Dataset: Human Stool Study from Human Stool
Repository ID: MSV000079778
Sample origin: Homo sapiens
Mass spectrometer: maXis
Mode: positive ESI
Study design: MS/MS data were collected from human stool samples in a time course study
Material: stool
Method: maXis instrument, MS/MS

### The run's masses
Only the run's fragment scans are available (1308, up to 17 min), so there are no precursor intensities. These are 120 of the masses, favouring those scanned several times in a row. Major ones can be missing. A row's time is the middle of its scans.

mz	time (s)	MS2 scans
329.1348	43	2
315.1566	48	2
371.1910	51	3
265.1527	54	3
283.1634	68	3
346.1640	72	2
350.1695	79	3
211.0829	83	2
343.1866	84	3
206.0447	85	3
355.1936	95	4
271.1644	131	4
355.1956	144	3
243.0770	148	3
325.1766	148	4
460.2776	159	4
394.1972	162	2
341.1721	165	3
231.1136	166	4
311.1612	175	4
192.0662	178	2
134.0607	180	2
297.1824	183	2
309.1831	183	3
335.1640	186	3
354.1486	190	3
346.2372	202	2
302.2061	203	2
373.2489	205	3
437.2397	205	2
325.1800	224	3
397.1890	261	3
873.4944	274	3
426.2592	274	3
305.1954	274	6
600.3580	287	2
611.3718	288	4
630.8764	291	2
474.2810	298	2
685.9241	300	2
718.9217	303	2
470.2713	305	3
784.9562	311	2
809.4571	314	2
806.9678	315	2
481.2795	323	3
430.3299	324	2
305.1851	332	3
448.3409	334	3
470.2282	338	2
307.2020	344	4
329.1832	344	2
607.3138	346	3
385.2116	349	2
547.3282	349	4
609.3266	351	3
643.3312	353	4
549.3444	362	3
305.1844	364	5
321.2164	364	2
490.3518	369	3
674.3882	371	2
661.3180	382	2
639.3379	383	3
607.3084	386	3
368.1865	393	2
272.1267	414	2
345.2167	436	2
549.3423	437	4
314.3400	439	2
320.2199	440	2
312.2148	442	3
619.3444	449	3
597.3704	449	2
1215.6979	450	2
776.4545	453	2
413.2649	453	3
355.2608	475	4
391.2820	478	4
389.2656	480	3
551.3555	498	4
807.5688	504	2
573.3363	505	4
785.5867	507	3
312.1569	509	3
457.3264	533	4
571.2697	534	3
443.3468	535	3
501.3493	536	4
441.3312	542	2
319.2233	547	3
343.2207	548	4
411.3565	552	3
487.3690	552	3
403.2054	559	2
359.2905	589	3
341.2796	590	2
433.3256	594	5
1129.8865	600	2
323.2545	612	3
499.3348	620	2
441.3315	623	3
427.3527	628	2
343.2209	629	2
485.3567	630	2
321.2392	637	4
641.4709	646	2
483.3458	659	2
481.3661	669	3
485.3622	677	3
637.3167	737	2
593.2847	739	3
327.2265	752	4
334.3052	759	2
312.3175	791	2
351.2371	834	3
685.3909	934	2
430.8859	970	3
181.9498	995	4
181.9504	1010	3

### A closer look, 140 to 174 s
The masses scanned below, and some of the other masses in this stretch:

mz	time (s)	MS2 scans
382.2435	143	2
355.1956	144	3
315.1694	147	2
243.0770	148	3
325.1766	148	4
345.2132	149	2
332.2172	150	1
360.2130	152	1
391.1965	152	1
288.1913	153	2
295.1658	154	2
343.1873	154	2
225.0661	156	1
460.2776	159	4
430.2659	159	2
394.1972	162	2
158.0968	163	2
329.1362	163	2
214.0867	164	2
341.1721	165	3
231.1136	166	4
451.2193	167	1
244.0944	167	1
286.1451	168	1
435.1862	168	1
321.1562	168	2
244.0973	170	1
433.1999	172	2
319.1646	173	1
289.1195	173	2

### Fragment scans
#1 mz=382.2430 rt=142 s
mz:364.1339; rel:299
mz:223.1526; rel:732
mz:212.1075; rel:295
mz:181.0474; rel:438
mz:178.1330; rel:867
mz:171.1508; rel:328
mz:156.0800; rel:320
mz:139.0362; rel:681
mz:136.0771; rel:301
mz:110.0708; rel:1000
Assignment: Ion C18H32N5O4+, likely [M+H]+ of C18H31N5O4; structure open. This scan alone may not settle the call. Estimated probability 0.71.
Structure candidates for C18H31N5O4 [M+H]+, most likely first:
CC(C)CC(NC(=O)C(CC(C)C)NC(=O)C(N)Cc1cnc[nH]1)C(=O)O 10%
CCC(C)C(NC(=O)C(NC(=O)C(N)Cc1cnc[nH]1)C(C)CC)C(=O)O 10%
CC(C)CC(N)C(=O)NC(Cc1cnc[nH]1)C(=O)NC(CC(C)C)C(=O)O 10%
CCC(C)C(NC(=O)C(Cc1cnc[nH]1)NC(=O)C(N)CC(C)C)C(=O)O 7%
CCC(C)C(NC(=O)C(N)Cc1cnc[nH]1)C(=O)NC(CC(C)C)C(=O)O 5%
something else 58%
Peaks:
m/z 110.0708 C5H8N3+
m/z 139.0362 C5H5N3O2+•
m/z 156.0800 C11H10N+
m/z 178.1330 C10H16N3+
m/z 181.0474 C9H9O4+
m/z 223.1526 C11H19N4O+ loss of C7H13NO3

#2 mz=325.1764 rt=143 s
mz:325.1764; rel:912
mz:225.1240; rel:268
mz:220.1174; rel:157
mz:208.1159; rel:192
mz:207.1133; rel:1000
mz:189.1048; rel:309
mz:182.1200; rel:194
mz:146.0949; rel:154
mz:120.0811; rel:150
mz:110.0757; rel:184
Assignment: Fragments with one fitting formula: 146.0949 C10H12N+, 120.0811 C8H10N+. No confident formula. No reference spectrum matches.

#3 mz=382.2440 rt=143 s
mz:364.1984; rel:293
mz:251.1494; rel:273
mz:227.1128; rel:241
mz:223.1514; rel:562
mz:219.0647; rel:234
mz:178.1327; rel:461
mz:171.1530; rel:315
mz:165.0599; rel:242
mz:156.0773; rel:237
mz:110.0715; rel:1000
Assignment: Ion C18H32N5O4+, likely [M+H]+ of C18H31N5O4; structure open. This scan alone may not settle the call. Estimated probability 0.70.
Structure candidates for C18H31N5O4 [M+H]+, most likely first:
CC(C)CC(NC(=O)C(CC(C)C)NC(=O)C(N)Cc1cnc[nH]1)C(=O)O 10%
CCC(C)C(NC(=O)C(NC(=O)C(N)Cc1cnc[nH]1)C(C)CC)C(=O)O 10%
CC(C)CC(N)C(=O)NC(Cc1cnc[nH]1)C(=O)NC(CC(C)C)C(=O)O 10%
CCC(C)C(NC(=O)C(Cc1cnc[nH]1)NC(=O)C(N)CC(C)C)C(=O)O 7%
CCC(C)C(NC(=O)C(N)Cc1cnc[nH]1)C(=O)NC(CC(C)C)C(=O)O 5%
something else 58%
Peaks:
m/z 178.1327 C10H16N3+
m/z 227.1128 C9H15N4O3+ loss of C9H17NO
m/z 251.1494 C12H19N4O2+ loss of C6H13NO2

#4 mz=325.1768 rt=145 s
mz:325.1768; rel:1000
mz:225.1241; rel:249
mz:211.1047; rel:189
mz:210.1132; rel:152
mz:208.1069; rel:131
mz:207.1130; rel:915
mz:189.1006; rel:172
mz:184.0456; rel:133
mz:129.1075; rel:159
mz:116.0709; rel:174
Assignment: Fragments with one fitting formula: 116.0709 C5H10NO2+. No confident formula. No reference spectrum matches.

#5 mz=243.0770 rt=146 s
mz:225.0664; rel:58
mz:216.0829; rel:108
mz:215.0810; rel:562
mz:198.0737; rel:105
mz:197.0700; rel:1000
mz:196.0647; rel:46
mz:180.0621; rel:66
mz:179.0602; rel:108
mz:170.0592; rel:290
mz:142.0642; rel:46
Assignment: Probably not a sample metabolite as such: calcium adduct ion, CaC10H16N2ONa+. Estimated probability 0.69.

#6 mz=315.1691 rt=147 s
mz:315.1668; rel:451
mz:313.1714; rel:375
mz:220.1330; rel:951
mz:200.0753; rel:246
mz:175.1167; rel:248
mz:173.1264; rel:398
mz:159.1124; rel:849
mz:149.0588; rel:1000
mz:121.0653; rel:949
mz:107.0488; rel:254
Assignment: Ion formula probably C18H23N2O3+.

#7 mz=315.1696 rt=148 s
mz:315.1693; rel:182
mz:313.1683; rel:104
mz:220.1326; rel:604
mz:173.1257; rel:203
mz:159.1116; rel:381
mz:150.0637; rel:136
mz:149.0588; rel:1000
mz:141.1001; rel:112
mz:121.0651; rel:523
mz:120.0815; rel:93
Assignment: Fragments with one fitting formula: 121.0651 C8H9O+. Formula candidates: C18H23N2O3+ 0.18. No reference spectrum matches.

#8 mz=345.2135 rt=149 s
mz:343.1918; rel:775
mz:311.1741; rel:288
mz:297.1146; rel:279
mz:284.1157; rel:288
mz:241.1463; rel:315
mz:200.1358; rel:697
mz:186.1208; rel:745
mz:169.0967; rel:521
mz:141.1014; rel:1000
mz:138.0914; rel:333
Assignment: Ion formula probably C15H29N4O5+. This scan alone may not settle the call.

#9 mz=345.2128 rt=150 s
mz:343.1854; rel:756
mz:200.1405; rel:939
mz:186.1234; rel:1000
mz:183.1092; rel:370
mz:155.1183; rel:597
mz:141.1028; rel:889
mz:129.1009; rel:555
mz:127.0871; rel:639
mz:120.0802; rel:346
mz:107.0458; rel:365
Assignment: Composition C15H29N4O5+; not identified further. This scan alone may not settle the call.

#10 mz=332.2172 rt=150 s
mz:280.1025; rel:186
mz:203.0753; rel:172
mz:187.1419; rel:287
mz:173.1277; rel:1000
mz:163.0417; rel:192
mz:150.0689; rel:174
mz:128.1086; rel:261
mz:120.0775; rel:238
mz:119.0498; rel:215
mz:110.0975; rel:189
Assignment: Composition C15H30N3O5+; not identified further. This scan alone may not settle the call.

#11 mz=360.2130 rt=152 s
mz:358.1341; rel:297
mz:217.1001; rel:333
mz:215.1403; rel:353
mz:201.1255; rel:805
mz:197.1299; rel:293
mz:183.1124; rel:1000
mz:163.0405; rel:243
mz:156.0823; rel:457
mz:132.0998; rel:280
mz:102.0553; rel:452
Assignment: Ion formula probably C16H30N3O6+. This scan alone may not settle the call.

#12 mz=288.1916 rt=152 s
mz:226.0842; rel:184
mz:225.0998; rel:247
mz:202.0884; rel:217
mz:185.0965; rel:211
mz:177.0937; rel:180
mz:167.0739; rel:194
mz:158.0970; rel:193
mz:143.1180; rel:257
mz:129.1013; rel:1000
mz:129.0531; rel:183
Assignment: Ion formula probably C13H26N3O4+. This scan alone may not settle the call. Some main peaks are unassigned, so the spectrum may be mixed.

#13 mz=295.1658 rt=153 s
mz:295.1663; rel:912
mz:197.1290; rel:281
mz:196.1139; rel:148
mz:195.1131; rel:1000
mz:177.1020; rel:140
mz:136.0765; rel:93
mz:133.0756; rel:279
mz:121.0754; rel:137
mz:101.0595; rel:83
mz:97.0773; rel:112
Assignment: Fragments with one fitting formula: 101.0595 C5H9O2+. Formula candidates: C13H28O5P+ 0.33. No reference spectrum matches.

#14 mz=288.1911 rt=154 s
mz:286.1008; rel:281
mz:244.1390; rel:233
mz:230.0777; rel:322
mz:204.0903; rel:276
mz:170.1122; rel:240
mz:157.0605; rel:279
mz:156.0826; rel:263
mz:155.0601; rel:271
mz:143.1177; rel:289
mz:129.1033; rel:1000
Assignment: Ion formula probably C13H26N3O4+. This scan alone may not settle the call.

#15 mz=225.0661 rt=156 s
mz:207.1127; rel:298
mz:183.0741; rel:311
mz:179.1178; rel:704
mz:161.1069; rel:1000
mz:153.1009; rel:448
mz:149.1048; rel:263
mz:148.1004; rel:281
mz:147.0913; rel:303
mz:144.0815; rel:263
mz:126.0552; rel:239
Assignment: No confident formula. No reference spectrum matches.

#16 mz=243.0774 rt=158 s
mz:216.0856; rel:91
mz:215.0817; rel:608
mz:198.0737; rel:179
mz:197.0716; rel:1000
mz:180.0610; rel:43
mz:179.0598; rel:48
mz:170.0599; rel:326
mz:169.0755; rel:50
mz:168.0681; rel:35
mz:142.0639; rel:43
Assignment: Probably not a sample metabolite as such: calcium adduct ion, CaC10H16N2ONa+. Estimated probability 0.69.

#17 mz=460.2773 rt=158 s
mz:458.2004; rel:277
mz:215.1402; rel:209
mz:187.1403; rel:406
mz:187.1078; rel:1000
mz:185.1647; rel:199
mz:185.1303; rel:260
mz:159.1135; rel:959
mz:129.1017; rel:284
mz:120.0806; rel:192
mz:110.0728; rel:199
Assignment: Fragments with one fitting formula: 120.0806 C8H10N+. Commonly read as 120.0806 (phenylalanine immonium), though other structures fit. No confident formula. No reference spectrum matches.

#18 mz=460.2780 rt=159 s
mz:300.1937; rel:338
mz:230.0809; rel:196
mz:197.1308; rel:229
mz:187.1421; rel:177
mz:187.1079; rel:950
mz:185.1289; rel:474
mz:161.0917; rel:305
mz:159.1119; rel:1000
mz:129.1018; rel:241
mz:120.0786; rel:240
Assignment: Fragments with one fitting formula: 129.1018 C6H13N2O+. No confident formula. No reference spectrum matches.

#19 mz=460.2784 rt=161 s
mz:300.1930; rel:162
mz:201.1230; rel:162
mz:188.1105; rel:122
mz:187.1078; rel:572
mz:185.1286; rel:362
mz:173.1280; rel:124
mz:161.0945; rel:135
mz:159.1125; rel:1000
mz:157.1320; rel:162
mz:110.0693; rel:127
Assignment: No confident formula. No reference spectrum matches.

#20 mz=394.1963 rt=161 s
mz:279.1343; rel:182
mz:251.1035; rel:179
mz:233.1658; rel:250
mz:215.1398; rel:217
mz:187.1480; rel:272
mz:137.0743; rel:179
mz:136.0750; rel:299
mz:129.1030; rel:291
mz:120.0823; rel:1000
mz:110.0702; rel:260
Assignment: Ion formula probably C19H28N3O6+. This scan alone may not settle the call.

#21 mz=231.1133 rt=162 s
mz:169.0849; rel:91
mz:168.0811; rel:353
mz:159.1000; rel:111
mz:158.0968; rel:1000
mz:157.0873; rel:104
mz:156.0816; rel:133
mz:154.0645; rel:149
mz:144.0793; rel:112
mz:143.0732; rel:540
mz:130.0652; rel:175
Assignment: Composition C13H15N2O2+; not identified further.

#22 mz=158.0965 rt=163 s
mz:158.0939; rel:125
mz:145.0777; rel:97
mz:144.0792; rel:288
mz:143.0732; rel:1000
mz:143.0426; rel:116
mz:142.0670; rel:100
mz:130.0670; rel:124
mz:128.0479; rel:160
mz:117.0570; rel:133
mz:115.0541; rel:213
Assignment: Ion formula probably C11H12N+. This scan alone may not settle the call.

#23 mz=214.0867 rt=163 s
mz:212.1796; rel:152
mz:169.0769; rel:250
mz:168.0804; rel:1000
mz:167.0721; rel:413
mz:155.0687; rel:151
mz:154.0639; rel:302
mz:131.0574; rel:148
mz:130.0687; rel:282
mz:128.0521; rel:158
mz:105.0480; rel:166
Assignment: Losses from the precursor: CH2O2 to 168.0804. No confident formula. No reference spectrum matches.

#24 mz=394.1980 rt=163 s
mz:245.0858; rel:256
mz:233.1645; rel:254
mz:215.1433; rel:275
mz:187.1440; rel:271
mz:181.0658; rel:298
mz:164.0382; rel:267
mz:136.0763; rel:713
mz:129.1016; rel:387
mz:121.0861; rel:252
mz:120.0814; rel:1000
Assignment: Ion formula probably C19H28N3O6+. This scan alone may not settle the call.

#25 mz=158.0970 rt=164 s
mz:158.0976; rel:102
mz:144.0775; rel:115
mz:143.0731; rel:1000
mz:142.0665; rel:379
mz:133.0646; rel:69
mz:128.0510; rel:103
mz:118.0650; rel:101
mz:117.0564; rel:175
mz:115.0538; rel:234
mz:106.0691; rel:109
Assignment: Fragments with one fitting formula: 118.0650 C8H8N+, 115.0538 C9H7+. No confident formula. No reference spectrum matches.

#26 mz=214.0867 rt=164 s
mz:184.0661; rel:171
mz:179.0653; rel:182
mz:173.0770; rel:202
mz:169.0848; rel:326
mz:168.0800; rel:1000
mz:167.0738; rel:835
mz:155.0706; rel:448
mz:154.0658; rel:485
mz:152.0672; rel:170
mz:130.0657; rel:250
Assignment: Ion formula probably C13H12NO2+. This scan alone may not settle the call. Some main peaks are unassigned, so the spectrum may be mixed.

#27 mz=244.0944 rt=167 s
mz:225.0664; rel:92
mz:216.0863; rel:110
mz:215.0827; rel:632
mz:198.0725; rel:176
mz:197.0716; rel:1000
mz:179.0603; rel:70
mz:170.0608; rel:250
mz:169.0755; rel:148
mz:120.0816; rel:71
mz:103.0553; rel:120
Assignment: Reads as metal adduct ion. Estimated probability 0.61.

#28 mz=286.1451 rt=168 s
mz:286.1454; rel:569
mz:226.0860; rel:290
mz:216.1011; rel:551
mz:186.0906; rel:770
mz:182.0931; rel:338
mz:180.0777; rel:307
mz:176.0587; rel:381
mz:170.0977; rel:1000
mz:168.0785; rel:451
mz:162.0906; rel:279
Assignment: No confident formula. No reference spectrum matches.

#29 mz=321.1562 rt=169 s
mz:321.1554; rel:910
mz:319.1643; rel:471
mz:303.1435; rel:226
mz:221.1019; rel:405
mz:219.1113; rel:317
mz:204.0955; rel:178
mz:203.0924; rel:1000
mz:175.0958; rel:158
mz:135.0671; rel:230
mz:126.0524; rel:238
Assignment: No confident formula. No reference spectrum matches.

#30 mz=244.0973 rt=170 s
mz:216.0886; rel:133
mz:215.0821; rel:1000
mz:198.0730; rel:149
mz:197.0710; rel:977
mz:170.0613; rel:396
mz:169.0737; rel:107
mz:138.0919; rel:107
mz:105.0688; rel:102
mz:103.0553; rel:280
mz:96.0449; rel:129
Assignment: Fragments with one fitting formula: 105.0688 C8H9+. No confident formula. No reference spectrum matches.

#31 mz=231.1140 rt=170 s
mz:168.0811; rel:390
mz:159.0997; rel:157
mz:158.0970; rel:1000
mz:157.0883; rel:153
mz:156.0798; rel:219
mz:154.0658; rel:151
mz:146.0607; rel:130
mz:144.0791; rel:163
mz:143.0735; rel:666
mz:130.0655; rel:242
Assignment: No confident formula. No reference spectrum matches.

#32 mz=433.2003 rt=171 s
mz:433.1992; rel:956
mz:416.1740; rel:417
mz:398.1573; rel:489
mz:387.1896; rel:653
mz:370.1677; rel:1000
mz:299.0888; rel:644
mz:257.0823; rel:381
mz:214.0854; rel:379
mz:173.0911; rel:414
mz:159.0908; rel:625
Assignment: Losses from the precursor: NH3 to 416.1740. No confident formula. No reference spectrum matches.

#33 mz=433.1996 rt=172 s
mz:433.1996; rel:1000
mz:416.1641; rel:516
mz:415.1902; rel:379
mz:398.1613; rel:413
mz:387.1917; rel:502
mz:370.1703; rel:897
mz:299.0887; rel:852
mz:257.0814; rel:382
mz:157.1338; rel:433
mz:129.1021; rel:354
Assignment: Losses from the precursor: H2O to 415.1902, H2O + NH3 to 398.1613. Fragments with one fitting formula: 129.1021 C6H13N2O+. Formula candidates: C25H26FN4O2+ 0.26. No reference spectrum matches.

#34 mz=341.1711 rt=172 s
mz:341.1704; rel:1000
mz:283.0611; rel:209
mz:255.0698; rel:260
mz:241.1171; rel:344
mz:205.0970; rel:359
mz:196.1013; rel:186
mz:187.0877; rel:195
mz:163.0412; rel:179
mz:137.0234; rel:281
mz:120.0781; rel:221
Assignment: Ion formula probably C16H25N2O6+. This scan alone may not settle the call.

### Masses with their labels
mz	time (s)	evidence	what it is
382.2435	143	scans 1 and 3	probably C18H31N5O4 [M+H]+
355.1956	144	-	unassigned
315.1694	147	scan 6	tentatively C18H23N2O3+
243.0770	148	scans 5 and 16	probably a calcium adduct ion
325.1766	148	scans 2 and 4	unassigned
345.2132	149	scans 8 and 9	tentatively C15H29N4O5+
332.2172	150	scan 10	probably C15H30N3O5+
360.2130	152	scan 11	tentatively C16H30N3O6+
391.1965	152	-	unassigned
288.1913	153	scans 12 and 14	tentatively C13H26N3O4+ (the spectrum may be mixed)
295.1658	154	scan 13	unassigned
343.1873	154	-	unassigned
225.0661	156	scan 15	unassigned
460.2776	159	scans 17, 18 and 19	unassigned
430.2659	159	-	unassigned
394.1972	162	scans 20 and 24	tentatively C19H28N3O6+
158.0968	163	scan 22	tentatively C11H12N+
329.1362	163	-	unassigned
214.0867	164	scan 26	tentatively C13H12NO2+ (the spectrum may be mixed)
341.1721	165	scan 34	tentatively C16H25N2O6+
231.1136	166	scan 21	probably C13H15N2O2+
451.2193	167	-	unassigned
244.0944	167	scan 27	probably a metal adduct ion
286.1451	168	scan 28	unassigned
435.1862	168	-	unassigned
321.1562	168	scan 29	unassigned
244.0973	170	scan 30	unassigned
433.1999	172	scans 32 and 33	unassigned
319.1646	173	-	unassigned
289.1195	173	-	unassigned